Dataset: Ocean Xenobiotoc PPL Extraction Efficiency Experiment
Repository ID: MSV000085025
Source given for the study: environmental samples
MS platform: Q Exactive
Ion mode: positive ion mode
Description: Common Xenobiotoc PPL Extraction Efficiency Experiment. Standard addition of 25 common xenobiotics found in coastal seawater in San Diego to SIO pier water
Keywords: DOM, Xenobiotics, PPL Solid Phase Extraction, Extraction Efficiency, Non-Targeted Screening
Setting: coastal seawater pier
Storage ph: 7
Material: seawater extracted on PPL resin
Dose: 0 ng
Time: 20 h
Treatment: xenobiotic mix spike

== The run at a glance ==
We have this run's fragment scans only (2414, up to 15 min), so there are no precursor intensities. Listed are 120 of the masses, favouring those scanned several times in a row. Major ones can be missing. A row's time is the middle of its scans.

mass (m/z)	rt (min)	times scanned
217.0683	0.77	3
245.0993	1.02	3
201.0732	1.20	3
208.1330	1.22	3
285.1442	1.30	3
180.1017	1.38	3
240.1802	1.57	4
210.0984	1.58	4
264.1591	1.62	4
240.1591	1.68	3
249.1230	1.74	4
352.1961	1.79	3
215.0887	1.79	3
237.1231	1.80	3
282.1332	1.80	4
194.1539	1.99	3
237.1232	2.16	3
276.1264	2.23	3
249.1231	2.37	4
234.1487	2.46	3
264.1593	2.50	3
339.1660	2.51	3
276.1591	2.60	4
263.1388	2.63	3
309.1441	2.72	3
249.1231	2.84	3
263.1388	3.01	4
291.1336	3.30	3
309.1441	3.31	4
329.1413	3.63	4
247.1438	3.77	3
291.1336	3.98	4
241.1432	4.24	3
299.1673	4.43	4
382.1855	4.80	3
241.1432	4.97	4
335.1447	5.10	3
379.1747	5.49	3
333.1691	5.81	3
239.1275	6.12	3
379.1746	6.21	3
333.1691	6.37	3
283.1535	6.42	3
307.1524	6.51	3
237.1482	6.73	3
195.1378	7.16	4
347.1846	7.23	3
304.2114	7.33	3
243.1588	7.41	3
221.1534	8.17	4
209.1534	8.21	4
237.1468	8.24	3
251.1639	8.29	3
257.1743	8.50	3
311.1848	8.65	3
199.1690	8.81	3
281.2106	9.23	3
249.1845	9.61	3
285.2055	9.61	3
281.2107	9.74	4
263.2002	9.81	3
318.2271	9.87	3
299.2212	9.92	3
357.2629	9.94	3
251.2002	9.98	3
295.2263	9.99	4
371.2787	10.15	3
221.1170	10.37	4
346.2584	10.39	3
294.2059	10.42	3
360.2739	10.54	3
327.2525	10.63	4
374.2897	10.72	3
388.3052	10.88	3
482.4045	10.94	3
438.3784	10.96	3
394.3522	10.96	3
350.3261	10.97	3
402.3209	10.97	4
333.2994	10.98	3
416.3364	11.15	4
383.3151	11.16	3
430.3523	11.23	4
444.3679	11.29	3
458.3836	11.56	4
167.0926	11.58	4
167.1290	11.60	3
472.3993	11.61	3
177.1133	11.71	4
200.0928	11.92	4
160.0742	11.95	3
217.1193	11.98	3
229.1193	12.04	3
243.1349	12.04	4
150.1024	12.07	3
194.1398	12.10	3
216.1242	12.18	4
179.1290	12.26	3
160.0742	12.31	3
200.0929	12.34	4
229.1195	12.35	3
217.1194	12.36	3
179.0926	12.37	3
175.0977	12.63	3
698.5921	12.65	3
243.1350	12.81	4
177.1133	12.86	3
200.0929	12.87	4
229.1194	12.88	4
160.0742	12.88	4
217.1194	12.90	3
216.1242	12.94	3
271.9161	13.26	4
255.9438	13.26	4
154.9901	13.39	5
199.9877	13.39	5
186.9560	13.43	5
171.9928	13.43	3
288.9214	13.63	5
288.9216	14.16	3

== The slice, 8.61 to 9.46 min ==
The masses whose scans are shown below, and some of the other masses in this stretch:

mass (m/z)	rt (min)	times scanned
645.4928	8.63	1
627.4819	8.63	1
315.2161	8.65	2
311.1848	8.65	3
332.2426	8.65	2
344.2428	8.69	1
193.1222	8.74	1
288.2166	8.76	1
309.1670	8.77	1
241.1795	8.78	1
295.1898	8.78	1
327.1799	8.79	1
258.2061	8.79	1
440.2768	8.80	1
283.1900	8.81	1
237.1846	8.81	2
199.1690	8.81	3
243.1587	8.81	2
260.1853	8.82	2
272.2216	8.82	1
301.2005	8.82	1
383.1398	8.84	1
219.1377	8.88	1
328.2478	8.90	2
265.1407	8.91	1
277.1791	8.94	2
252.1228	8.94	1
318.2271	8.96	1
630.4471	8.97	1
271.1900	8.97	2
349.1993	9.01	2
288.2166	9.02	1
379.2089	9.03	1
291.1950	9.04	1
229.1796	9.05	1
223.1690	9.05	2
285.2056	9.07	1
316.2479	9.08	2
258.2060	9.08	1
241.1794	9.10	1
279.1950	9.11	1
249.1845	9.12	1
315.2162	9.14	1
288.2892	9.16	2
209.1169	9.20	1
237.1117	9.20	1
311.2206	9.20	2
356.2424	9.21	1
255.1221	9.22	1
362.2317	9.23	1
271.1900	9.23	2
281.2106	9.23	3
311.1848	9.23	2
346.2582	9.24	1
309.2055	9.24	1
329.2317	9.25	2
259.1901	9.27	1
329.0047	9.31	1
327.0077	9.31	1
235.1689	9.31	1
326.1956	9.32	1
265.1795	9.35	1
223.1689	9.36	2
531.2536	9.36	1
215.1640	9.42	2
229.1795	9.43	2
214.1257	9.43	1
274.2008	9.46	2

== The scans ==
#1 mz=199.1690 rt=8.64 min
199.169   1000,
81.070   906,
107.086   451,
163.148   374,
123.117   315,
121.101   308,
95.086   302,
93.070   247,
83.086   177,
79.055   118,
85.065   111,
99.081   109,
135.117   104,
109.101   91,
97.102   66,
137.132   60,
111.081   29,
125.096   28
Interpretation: The ion is C12H23O2+. (p = 1.00).
Fragment ions: m/z 79.055 C6H7+; m/z 81.070 C6H9+; m/z 83.086 C6H11+; m/z 85.065 C5H9O+; m/z 93.070 C7H9+; m/z 95.086 C7H11+; m/z 97.102 C7H13+; m/z 99.081 C6H11O+; m/z 107.086 C8H11+; m/z 109.101 C8H13+ loss of C4H10O2; m/z 123.117 C9H15+ loss of C3H8O2; m/z 135.117 C10H15+; m/z 137.132 C10H17+ loss of C2H6O2; m/z 163.148 C12H19+ loss of 2 H2O; m/z 199.169 precursor

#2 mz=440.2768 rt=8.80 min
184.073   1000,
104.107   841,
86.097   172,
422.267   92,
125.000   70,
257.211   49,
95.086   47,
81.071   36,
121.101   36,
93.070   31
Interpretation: Fragments are those of a lysophosphatidylcholine. Mass fits LPC 12:0, C20H42NO7P, as [M+H]+. Branching and the place of the chain on the backbone are not determined.
Fragment ions: m/z 86.097 C5H12N+; m/z 95.086 C7H11+; m/z 104.107 C5H14NO+; m/z 125.000 C2H6O4P+; m/z 184.073 C5H15NO4P+; m/z 257.211 C15H29O3+; m/z 422.267 C20H41NO6P+ loss of H2O

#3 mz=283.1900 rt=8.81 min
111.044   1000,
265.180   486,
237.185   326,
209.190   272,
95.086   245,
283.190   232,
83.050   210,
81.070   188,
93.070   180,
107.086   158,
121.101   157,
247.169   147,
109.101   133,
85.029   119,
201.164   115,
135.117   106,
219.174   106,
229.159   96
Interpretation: The ion is C16H27O4+. (p = 1.00).
Fragment ions: m/z 81.070 C6H9+; m/z 83.050 C5H7O+; m/z 85.029 C4H5O2+; m/z 93.070 C7H9+; m/z 95.086 C7H11+; m/z 107.086 C8H11+; m/z 109.101 C8H13+; m/z 111.044 C6H7O2+; m/z 135.117 C10H15+; m/z 201.164 C15H21+; m/z 209.190 C14H25O+ loss of C2H2O3; m/z 219.174 C15H23O+ loss of CH2O2 + H2O; m/z 229.159 C16H21O+ loss of 3 H2O; m/z 237.185 C15H25O2+ loss of CH2O2; m/z 247.169 C16H23O2+ loss of 2 H2O; m/z 265.180 C16H25O3+ loss of H2O; m/z 283.190 precursor

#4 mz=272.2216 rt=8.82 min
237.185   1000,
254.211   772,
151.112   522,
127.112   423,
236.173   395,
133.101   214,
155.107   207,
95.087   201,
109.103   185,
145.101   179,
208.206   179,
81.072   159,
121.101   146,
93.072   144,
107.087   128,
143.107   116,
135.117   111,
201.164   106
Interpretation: Likely formula C15H26O3 ([M+NH4]+, ion C15H30NO3+). (p = 0.93).
Fragment ions: m/z 127.112 C8H15O+; m/z 135.117 C10H15+; m/z 143.107 C8H15O2+; m/z 145.101 C11H13+; m/z 155.107 C9H15O2+; m/z 201.164 C15H21+; m/z 208.206 C14H26N+ loss of CH2O2 + H2O; m/z 237.185 C15H25O2+ loss of H2O + NH3

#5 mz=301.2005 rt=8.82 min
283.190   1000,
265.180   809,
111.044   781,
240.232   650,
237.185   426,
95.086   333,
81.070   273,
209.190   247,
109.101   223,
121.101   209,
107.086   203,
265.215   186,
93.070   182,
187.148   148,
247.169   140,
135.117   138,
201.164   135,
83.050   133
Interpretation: Likely formula C16H28O5 ([M+H]+, ion C16H29O5+). (p = 0.88).
Chance of each structure for C16H28O5 [M+H]+: 3-oxohexadecanedioic acid, O=C(O)CCCCCCCCCCCCC(=O)CC(=O)O: 13%; O=C(O)CCCCCCCCCCCC(=O)CCC(=O)O (in silico): 5%; none of these: 82%
Fragment ions: m/z 81.070 C6H9+; m/z 83.050 C5H7O+; m/z 93.070 C7H9+; m/z 95.086 C7H11+; m/z 107.086 C8H11+; m/z 109.101 C8H13+; m/z 111.044 C6H7O2+; m/z 135.117 C10H15+; m/z 187.148 C14H19+; m/z 201.164 C15H21+; m/z 209.190 C14H25O+ loss of C2H4O4; m/z 237.185 C15H25O2+ loss of CH2O2 + H2O; m/z 247.169 C16H23O2+ loss of 3 H2O; m/z 265.180 C16H25O3+ loss of 2 H2O; m/z 283.190 C16H27O4+ loss of H2O

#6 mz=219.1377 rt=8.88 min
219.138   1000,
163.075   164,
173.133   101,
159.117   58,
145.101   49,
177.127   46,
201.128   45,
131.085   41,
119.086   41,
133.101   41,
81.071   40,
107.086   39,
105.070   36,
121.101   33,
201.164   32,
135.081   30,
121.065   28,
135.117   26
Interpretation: The ion is C14H19O2+. (p = 1.00).
Fragment ions: m/z 81.071 C6H9+; m/z 105.070 C8H9+; m/z 107.086 C8H11+; m/z 119.086 C9H11+; m/z 121.065 C8H9O+ loss of C6H10O; m/z 131.085 C10H11+ loss of C4H8O2; m/z 135.081 C9H11O+ loss of C5H8O; m/z 135.117 C10H15+ loss of C4H4O2; m/z 145.101 C11H13+ loss of C3H6O2; m/z 159.117 C12H15+ loss of C2H4O2; m/z 163.075 C10H11O2+ loss of C4H8; m/z 173.133 C13H17+ loss of CH2O2; m/z 177.127 C12H17O+ loss of C2H2O; m/z 201.128 C14H17O+ loss of H2O; m/z 219.138 precursor

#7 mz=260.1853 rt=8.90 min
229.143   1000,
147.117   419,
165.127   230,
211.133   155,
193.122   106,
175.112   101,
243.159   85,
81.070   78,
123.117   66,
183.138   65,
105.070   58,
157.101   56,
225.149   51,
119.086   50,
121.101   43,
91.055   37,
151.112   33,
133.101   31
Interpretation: The ion is C13H26NO4+. (p = 1.00).
Fragment ions: m/z 81.070 C6H9+; m/z 105.070 C8H9+; m/z 119.086 C9H11+; m/z 123.117 C9H15+; m/z 147.117 C11H15+; m/z 157.101 C12H13+; m/z 165.127 C11H17O+; m/z 175.112 C12H15O+; m/z 183.138 C11H19O2+ loss of C2H7NO2; m/z 193.122 C12H17O2+; m/z 211.133 C12H19O3+; m/z 225.149 C13H21O3+ loss of H2O + NH3; m/z 229.143 C12H21O4+ loss of CH5N; m/z 243.159 C13H23O4+ loss of NH3

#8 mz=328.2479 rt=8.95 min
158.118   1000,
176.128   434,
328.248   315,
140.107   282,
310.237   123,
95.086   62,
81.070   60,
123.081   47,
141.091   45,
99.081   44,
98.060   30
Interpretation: C18H33NO4, [M+H]+: C1(CC(C)C)NC(=O)CCCCCCCC(C)OC(=O)CC1O or an isomer (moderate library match).
Fragment ions: m/z 140.107 C8H14NO+; m/z 158.118 C8H16NO2+; m/z 176.128 C8H18NO3+; m/z 328.248 precursor

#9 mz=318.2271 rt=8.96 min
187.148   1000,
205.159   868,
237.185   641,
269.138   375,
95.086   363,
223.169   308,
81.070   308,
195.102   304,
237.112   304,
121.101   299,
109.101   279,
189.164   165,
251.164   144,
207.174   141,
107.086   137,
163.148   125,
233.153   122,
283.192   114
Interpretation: Likely formula C16H28O5 ([M+NH4]+, ion C16H32NO5+). (p = 0.97).
Fragment ions: m/z 81.070 C6H9+; m/z 95.086 C7H11+; m/z 107.086 C8H11+; m/z 109.101 C8H13+; m/z 163.148 C12H19+; m/z 187.148 C14H19+; m/z 189.164 C14H21+; m/z 205.159 C14H21O+; m/z 207.174 C14H23O+; m/z 223.169 C14H23O2+; m/z 233.153 C15H21O2+; m/z 237.185 C15H25O2+; m/z 251.164 C15H23O3+; m/z 283.192 C16H27O4+ loss of H2O + NH3

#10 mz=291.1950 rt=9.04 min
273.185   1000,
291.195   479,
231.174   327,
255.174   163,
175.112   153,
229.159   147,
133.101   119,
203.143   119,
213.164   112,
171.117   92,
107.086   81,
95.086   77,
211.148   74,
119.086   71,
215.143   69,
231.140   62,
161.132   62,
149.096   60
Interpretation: Likely formula C18H26O3 ([M+H]+, ion C18H27O3+). (p = 0.96).
Fragment ions: m/z 95.086 C7H11+; m/z 107.086 C8H11+; m/z 119.086 C9H11+; m/z 149.096 C10H13O+; m/z 161.132 C12H17+; m/z 171.117 C13H15+; m/z 175.112 C12H15O+; m/z 203.143 C14H19O+ loss of C4H8O2; m/z 211.148 C16H19+; m/z 213.164 C16H21+ loss of C2H6O3; m/z 215.143 C15H19O+ loss of C3H8O2; m/z 229.159 C16H21O+ loss of C2H6O2; m/z 231.174 C16H23O+ loss of C2H4O2; m/z 255.174 C18H23O+ loss of 2 H2O; m/z 273.185 C18H25O2+ loss of H2O; m/z 291.195 precursor

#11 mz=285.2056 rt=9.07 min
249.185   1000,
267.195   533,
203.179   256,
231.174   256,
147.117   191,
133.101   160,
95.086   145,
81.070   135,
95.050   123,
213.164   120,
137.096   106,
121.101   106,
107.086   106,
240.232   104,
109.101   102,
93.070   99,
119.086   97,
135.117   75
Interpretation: The ion is C16H29O4+. (p = 1.00).
Fragment ions: m/z 81.070 C6H9+; m/z 93.070 C7H9+; m/z 95.050 C6H7O+; m/z 95.086 C7H11+; m/z 107.086 C8H11+; m/z 109.101 C8H13+; m/z 119.086 C9H11+; m/z 135.117 C10H15+; m/z 137.096 C9H13O+; m/z 147.117 C11H15+; m/z 203.179 C15H23+; m/z 213.164 C16H21+; m/z 231.174 C16H23O+ loss of 3 H2O; m/z 249.185 C16H25O2+ loss of 2 H2O; m/z 267.195 C16H27O3+ loss of H2O

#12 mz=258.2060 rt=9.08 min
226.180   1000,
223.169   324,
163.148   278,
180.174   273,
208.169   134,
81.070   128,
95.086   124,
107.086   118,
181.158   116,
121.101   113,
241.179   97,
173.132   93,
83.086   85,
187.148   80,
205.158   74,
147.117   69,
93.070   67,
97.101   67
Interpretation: Likely formula C14H27NO3 ([M+H]+, ion C14H28NO3+). (p = 0.98). Class: Fatty Acyls.
Chance of each structure for C14H27NO3 [M+H]+: COC(=O)CCCCCCCCCCCC(N)=O (in silico): 9%; 14-amino-14-oxotetradecanoic acid, NC(=O)CCCCCCCCCCCCC(=O)O (in silico): 3%; none of these: 88%
Fragment ions: m/z 81.070 C6H9+; m/z 83.086 C6H11+; m/z 93.070 C7H9+; m/z 95.086 C7H11+; m/z 97.101 C7H13+; m/z 107.086 C8H11+; m/z 147.117 C11H15+; m/z 163.148 C12H19+; m/z 173.132 C13H17+; m/z 180.174 C12H22N+ loss of C2H6O3; m/z 181.158 C12H21O+ loss of C2H7NO2; m/z 187.148 C14H19+; m/z 205.158 C14H21O+ loss of 2 H2O + NH3; m/z 208.169 C13H22NO+; m/z 223.169 C14H23O2+ loss of H2O + NH3; m/z 226.180 C13H24NO2+ loss of CH4O

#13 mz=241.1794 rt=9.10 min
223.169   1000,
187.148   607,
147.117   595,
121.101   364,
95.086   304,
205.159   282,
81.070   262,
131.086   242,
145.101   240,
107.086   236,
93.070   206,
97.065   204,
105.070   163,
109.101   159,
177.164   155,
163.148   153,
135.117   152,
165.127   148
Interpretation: Elutes with scan 12, and together they fit one molecule, C14H27NO3, as [M+H]+ there and [M+H-NH3]+ here. Without that clue: A weak lead: FA 14:2;O, C14H24O3, [M+H]+. (p = 0.50).
Fragment ions: m/z 81.070 C6H9+; m/z 93.070 C7H9+; m/z 95.086 C7H11+; m/z 97.065 C6H9O+; m/z 105.070 C8H9+; m/z 107.086 C8H11+; m/z 109.101 C8H13+; m/z 131.086 C10H11+; m/z 135.117 C10H15+; m/z 145.101 C11H13+; m/z 147.117 C11H15+; m/z 163.148 C12H19+ loss of C2H6O3; m/z 165.127 C11H17O+ loss of C3H8O2; m/z 177.164 C13H21+ loss of CH2O2 + H2O; m/z 187.148 C14H19+ loss of 3 H2O; m/z 205.159 C14H21O+ loss of 2 H2O; m/z 223.169 C14H23O2+ loss of H2O

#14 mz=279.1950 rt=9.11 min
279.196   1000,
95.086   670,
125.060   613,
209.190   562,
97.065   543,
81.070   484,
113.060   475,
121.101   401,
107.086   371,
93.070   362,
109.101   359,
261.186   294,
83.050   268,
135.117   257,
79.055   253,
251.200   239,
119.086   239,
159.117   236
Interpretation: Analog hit: b-Caryophyllene oxide | C=C1CCC2OC2(C)CCC2C1CC2(C)C | [M+H]+ | delta +58.0055 | +C2H2O2. Formula C17H26O3, [M+H]+. Treat the relationship as a lead only.
Fragment ions: m/z 79.055 C6H7+; m/z 81.070 C6H9+; m/z 83.050 C5H7O+; m/z 93.070 C7H9+; m/z 95.086 C7H11+; m/z 97.065 C6H9O+; m/z 107.086 C8H11+; m/z 109.101 C8H13+; m/z 113.060 C6H9O2+; m/z 119.086 C9H11+; m/z 125.060 C7H9O2+; m/z 135.117 C10H15+; m/z 159.117 C12H15+; m/z 261.186 C17H25O2+ loss of H2O; m/z 279.196 precursor

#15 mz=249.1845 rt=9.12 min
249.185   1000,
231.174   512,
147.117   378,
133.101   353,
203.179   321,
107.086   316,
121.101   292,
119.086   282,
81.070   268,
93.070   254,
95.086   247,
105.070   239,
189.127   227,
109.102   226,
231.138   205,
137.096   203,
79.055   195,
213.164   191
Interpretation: The ion is C16H25O2+. (p = 1.00).
Fragment ions: m/z 79.055 C6H7+; m/z 81.070 C6H9+; m/z 93.070 C7H9+; m/z 95.086 C7H11+; m/z 105.070 C8H9+; m/z 107.086 C8H11+; m/z 109.102 C8H13+; m/z 119.086 C9H11+; m/z 137.096 C9H13O+; m/z 147.117 C11H15+; m/z 189.127 C13H17O+ loss of C3H8O; m/z 203.179 C15H23+ loss of CH2O2; m/z 213.164 C16H21+ loss of 2 H2O; m/z 231.174 C16H23O+ loss of H2O; m/z 249.185 precursor

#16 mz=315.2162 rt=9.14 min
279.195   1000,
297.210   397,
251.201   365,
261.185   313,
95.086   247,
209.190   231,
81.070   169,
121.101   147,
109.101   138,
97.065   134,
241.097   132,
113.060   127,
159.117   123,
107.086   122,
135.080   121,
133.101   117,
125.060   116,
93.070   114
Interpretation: The ion is C17H31O5+. (p = 1.00).
Fragment ions: m/z 81.070 C6H9+; m/z 93.070 C7H9+; m/z 95.086 C7H11+; m/z 97.065 C6H9O+; m/z 107.086 C8H11+; m/z 109.101 C8H13+; m/z 113.060 C6H9O2+; m/z 125.060 C7H9O2+; m/z 135.080 C9H11O+; m/z 159.117 C12H15+; m/z 209.190 C14H25O+; m/z 251.201 C16H27O2+ loss of CH2O2 + H2O; m/z 261.185 C17H25O2+ loss of 3 H2O; m/z 279.195 C17H27O3+ loss of 2 H2O

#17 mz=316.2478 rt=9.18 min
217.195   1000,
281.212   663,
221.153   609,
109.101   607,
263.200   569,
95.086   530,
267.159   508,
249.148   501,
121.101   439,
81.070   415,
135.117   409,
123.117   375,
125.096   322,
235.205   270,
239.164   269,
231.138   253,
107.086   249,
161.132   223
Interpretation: Likely formula C17H30O4 ([M+NH4]+, ion C17H34NO4+). (p = 0.91).
Fragment ions: m/z 81.070 C6H9+; m/z 95.086 C7H11+; m/z 107.086 C8H11+; m/z 109.101 C8H13+; m/z 123.117 C9H15+; m/z 125.096 C8H13O+; m/z 135.117 C10H15+; m/z 161.132 C12H17+; m/z 217.195 C16H25+; m/z 221.153 C14H21O2+; m/z 235.205 C16H27O+; m/z 281.212 C17H29O3+ loss of H2O + NH3

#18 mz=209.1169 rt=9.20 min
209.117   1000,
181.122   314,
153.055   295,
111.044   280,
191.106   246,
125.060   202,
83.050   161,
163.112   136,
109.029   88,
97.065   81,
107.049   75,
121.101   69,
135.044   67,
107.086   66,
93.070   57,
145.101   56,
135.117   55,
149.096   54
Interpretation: The ion is C12H17O3+. (p = 1.00).
Fragment ions: m/z 83.050 C5H7O+; m/z 93.070 C7H9+; m/z 97.065 C6H9O+; m/z 107.049 C7H7O+; m/z 107.086 C8H11+; m/z 109.029 C6H5O2+; m/z 111.044 C6H7O2+ loss of C6H10O; m/z 125.060 C7H9O2+ loss of C5H8O; m/z 135.044 C8H7O2+ loss of C4H10O; m/z 135.117 C10H15+ loss of C2H2O3; m/z 145.101 C11H13+ loss of CH2O2 + H2O; m/z 149.096 C10H13O+ loss of C2H4O2; m/z 153.055 C8H9O3+ loss of C4H8; m/z 163.112 C11H15O+ loss of CH2O2; m/z 181.122 C11H17O2+ loss of CO; m/z 191.106 C12H15O2+ loss of H2O; m/z 209.117 precursor

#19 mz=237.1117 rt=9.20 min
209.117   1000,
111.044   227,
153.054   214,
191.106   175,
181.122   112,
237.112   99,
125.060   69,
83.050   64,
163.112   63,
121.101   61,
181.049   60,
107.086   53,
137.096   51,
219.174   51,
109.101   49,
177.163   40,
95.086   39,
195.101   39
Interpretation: The ion is C13H17O4+. (p = 0.99).
Chance of each structure for C13H16O4 [M+H]+: CC1(C)CC(=O)C2=C(C1)OC1OC(=O)CC21C: 6%; CC1(C)CC(=O)C2=C(C1)OC1(CCC(=O)O1)C2: 6%; none of these: 88%
Fragment ions: m/z 83.050 C5H7O+; m/z 107.086 C8H11+; m/z 109.101 C8H13+; m/z 111.044 C6H7O2+; m/z 125.060 C7H9O2+; m/z 137.096 C9H13O+; m/z 153.054 C8H9O3+ loss of C5H8O; m/z 163.112 C11H15O+ loss of C2H2O3; m/z 181.049 C9H9O4+ loss of C4H8; m/z 181.122 C11H17O2+ loss of C2O2; m/z 191.106 C12H15O2+ loss of CH2O2; m/z 209.117 C12H17O3+ loss of CO; m/z 237.112 precursor

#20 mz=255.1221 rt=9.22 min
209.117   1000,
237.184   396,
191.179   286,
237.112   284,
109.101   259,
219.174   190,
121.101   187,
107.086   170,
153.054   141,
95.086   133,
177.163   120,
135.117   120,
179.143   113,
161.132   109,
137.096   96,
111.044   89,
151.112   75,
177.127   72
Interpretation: Likely formula C13H18O5 ([M+H]+, ion C13H19O5+). (p = 0.99).
Fragment ions: m/z 95.086 C7H11+; m/z 107.086 C8H11+; m/z 109.101 C8H13+; m/z 111.044 C6H7O2+; m/z 135.117 C10H15+; m/z 137.096 C9H13O+; m/z 151.112 C10H15O+; m/z 153.054 C8H9O3+; m/z 177.127 C12H17O+ loss of CH2O4; m/z 209.117 C12H17O3+ loss of CH2O2; m/z 237.112 C13H17O4+ loss of H2O

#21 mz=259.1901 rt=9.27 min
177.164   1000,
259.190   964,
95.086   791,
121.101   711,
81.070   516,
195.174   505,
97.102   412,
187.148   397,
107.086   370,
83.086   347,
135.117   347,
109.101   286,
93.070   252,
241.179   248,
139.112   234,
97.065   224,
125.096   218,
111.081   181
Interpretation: Likely Tetradecanedioic acid, O=C(O)CCCCCCCCCCCCC(=O)O or a close isomer (C14H26O4, [M+H]+). (p = 0.70).
Fragment ions: m/z 81.070 C6H9+; m/z 83.086 C6H11+; m/z 93.070 C7H9+; m/z 95.086 C7H11+; m/z 97.065 C6H9O+; m/z 97.102 C7H13+; m/z 107.086 C8H11+; m/z 109.101 C8H13+; m/z 111.081 C7H11O+; m/z 125.096 C8H13O+; m/z 135.117 C10H15+; m/z 139.112 C9H15O+; m/z 177.164 C13H21+; m/z 187.148 C14H19+; m/z 195.174 C13H23O+ loss of CH2O2 + H2O; m/z 259.190 precursor

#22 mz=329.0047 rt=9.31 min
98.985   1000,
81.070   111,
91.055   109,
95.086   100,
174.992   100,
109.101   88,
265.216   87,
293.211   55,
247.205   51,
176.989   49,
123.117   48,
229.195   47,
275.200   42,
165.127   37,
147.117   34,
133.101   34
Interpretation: The ion is C9H19Cl3O4P+. What was isolated is the M+2 isotope of that ion.

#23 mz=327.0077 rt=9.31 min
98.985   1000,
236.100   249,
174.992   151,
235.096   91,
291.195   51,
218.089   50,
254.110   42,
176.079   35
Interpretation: Likely formula C9H18Cl3O4P ([M+H]+, ion C9H19Cl3O4P+).

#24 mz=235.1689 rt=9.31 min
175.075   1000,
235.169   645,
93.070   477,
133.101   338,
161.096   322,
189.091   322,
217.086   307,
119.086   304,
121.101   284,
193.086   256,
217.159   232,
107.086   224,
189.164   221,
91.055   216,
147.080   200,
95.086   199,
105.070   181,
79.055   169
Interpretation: The ion is C15H23O2+. (p = 1.00).
Fragment ions: m/z 79.055 C6H7+; m/z 91.055 C7H7+; m/z 93.070 C7H9+; m/z 95.086 C7H11+; m/z 105.070 C8H9+; m/z 107.086 C8H11+; m/z 119.086 C9H11+; m/z 147.080 C10H11O+ loss of C5H12O; m/z 161.096 C11H13O+ loss of C4H10O; m/z 189.164 C14H21+ loss of CH2O2; m/z 217.159 C15H21O+ loss of H2O; m/z 235.169 precursor

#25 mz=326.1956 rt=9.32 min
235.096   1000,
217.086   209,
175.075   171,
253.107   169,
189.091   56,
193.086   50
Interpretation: Best ion formula, uncertain: C17H28NO5+. Much of the strong signal is not assigned to this ion.

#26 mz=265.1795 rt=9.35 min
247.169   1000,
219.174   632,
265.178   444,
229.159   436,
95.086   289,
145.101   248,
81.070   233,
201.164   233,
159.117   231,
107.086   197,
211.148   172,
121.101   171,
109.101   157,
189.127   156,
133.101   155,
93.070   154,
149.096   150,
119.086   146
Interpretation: Likely formula C16H24O3 ([M+H]+, ion C16H25O3+). (p = 0.89).
Fragment ions: m/z 81.070 C6H9+; m/z 93.070 C7H9+; m/z 95.086 C7H11+; m/z 107.086 C8H11+; m/z 109.101 C8H13+; m/z 119.086 C9H11+; m/z 145.101 C11H13+; m/z 149.096 C10H13O+; m/z 159.117 C12H15+; m/z 189.127 C13H17O+ loss of C3H8O2; m/z 201.164 C15H21+ loss of CH2O2 + H2O; m/z 211.148 C16H19+ loss of 3 H2O; m/z 219.174 C15H23O+ loss of CH2O2; m/z 229.159 C16H21O+ loss of 2 H2O; m/z 247.169 C16H23O2+ loss of H2O; m/z 265.178 precursor

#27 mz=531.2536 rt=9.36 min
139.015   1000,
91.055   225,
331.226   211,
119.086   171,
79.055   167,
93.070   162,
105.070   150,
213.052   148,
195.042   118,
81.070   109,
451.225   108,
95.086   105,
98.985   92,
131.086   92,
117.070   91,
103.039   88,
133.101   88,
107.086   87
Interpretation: Small ions: 131.086 C10H11+, 119.086 C9H11+, 117.070 C9H9+, 107.086 C8H11+, 105.070 C8H9+, 103.039 C4H7O3+, 95.086 C7H11+, 93.070 C7H9+, 91.055 C7H7+, 81.070 C6H9+, 79.055 C6H7+. Possible markers: 91.055 (benzyl or tropylium). No formula scored well. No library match.

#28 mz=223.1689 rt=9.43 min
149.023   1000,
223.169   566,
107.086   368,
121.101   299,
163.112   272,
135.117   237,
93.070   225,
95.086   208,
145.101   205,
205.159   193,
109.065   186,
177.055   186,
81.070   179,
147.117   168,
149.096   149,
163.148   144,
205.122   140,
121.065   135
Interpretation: Elutes with scan 21, and the two masses fit one molecule, C14H26O4, as [M+H]+ there and [M+H-2H2O]+ here. So this ion is probably C14H23O2+.
Fragment ions: m/z 81.070 C6H9+; m/z 93.070 C7H9+; m/z 95.086 C7H11+; m/z 107.086 C8H11+; m/z 109.065 C7H9O+; m/z 121.065 C8H9O+; m/z 135.117 C10H15+ loss of C4H8O2; m/z 145.101 C11H13+; m/z 147.117 C11H15+ loss of C3H8O2; m/z 149.096 C10H13O+ loss of C4H10O; m/z 163.112 C11H15O+ loss of C3H8O; m/z 163.148 C12H19+ loss of C2H4O2; m/z 205.159 C14H21O+ loss of H2O; m/z 223.169 precursor

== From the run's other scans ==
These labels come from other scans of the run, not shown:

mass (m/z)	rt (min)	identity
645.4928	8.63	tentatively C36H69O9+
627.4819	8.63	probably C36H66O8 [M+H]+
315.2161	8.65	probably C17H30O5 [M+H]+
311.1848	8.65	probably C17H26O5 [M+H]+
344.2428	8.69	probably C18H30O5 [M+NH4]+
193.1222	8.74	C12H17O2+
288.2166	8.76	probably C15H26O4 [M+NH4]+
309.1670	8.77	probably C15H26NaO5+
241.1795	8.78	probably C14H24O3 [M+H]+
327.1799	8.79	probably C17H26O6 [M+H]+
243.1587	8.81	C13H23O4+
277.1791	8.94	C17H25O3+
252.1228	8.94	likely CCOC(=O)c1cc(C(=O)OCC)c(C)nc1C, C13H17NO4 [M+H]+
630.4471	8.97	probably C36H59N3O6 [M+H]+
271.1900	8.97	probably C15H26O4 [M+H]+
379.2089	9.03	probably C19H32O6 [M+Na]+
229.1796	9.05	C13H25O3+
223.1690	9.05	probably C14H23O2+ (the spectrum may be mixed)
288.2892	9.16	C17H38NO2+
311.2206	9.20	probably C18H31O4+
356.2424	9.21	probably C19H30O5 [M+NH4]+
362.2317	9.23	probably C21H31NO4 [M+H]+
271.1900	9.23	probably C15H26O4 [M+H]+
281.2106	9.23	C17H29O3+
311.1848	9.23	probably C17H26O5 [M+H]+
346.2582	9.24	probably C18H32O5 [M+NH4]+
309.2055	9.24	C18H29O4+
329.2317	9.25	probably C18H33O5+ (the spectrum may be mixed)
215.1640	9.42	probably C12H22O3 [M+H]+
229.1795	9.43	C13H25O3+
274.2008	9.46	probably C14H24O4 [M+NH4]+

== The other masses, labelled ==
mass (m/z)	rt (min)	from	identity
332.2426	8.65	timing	probably [M+NH4]+ of the molecule that gives 315.2161 (C17H30O5)
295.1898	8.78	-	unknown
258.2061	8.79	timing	probably [M+NH4]+ of the molecule that gives 241.1795 (C14H24O3)
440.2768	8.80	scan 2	LPC 12:0, C20H42NO7P [M+H]+
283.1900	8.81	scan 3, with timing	probably [M+H-H2O]+ of the molecule that gives 301.2005 (C16H28O5)
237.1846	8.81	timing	probably [M+H-H2O]+ of the molecule that gives 272.2216 (C15H26O3)
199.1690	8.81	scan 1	C12H23O2+
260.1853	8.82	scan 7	C13H26NO4+
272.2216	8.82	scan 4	probably C15H26O3 [M+NH4]+
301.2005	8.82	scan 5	probably C16H28O5 [M+H]+
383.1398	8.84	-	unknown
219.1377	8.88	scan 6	C14H19O2+
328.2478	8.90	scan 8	tentatively CC(C)CC1NC(=O)CCCCCCCC(C)OC(=O)CC1O or an isomer, C18H33NO4 [M+H]+
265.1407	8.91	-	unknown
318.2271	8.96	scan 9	probably C16H28O5 [M+NH4]+
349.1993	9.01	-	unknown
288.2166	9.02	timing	probably [M+NH4]+ of the molecule that gives 271.1900 (C15H26O4)
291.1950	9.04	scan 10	probably C18H26O3 [M+H]+
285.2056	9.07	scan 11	C16H29O4+
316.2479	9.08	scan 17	probably C17H30O4 [M+NH4]+
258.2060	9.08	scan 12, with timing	probably [M+NH4]+ of the molecule that gives 241.1794 (tentatively FA 14:2;O)
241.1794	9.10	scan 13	tentatively FA 14:2;O, C14H24O3 [M+H]+
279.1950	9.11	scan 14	probably C17H26O3 [M+H]+
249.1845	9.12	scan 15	C16H25O2+
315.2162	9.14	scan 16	C17H31O5+
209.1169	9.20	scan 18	C12H17O3+
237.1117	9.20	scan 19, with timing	probably [M+H-H2O]+ of the molecule that gives 255.1221 (C13H18O5)
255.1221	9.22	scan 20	probably C13H18O5 [M+H]+
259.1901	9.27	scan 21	likely Tetradecanedioic acid or an isomer, C14H26O4 [M+H]+
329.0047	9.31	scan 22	perhaps an isotope peak of C9H19Cl3O4P+
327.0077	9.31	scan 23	probably C9H18Cl3O4P [M+H]+
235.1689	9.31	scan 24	C15H23O2+
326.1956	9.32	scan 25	tentatively C17H28NO5+ (the spectrum may be mixed)
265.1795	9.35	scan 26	probably C16H24O3 [M+H]+
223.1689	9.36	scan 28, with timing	probably [M+H-2H2O]+ of the molecule that gives 259.1901 (likely Tetradecanedioic acid or an isomer)
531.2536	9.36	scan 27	unknown
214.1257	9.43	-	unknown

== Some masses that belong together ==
- At 8.65 min, 2 masses probably come from one molecule, C17H30O5: 315.2161 [M+H]+ and 332.2426 [M+NH4]+.
- At 8.78 min, 2 masses probably come from one molecule, C14H24O3: 241.1795 [M+H]+ and 258.2061 [M+NH4]+.
- At 8.82 min, 2 masses probably come from one molecule, C15H26O3: 272.2216 [M+NH4]+ and 237.1846 [M+H-H2O]+.
- At 8.82 min, 2 masses probably come from one molecule, C16H28O5: 301.2005 [M+H]+ and 283.1900 [M+H-H2O]+.
- At 8.97 min, 2 masses probably come from one molecule, C15H26O4: 271.1900 [M+H]+ and 288.2166 [M+NH4]+.
- At 9.10 min, 2 masses probably come from one molecule, tentatively FA 14:2;O (C14H24O3): 241.1794 [M+H]+ and 258.2060 [M+NH4]+.
- At 9.22 min, 2 masses probably come from one molecule, C13H18O5: 255.1221 [M+H]+ and 237.1117 [M+H-H2O]+.
- At 9.27 min, 2 masses probably come from one molecule, likely Tetradecanedioic acid or an isomer (C14H26O4): 259.1901 [M+H]+ and 223.1689 [M+H-2H2O]+.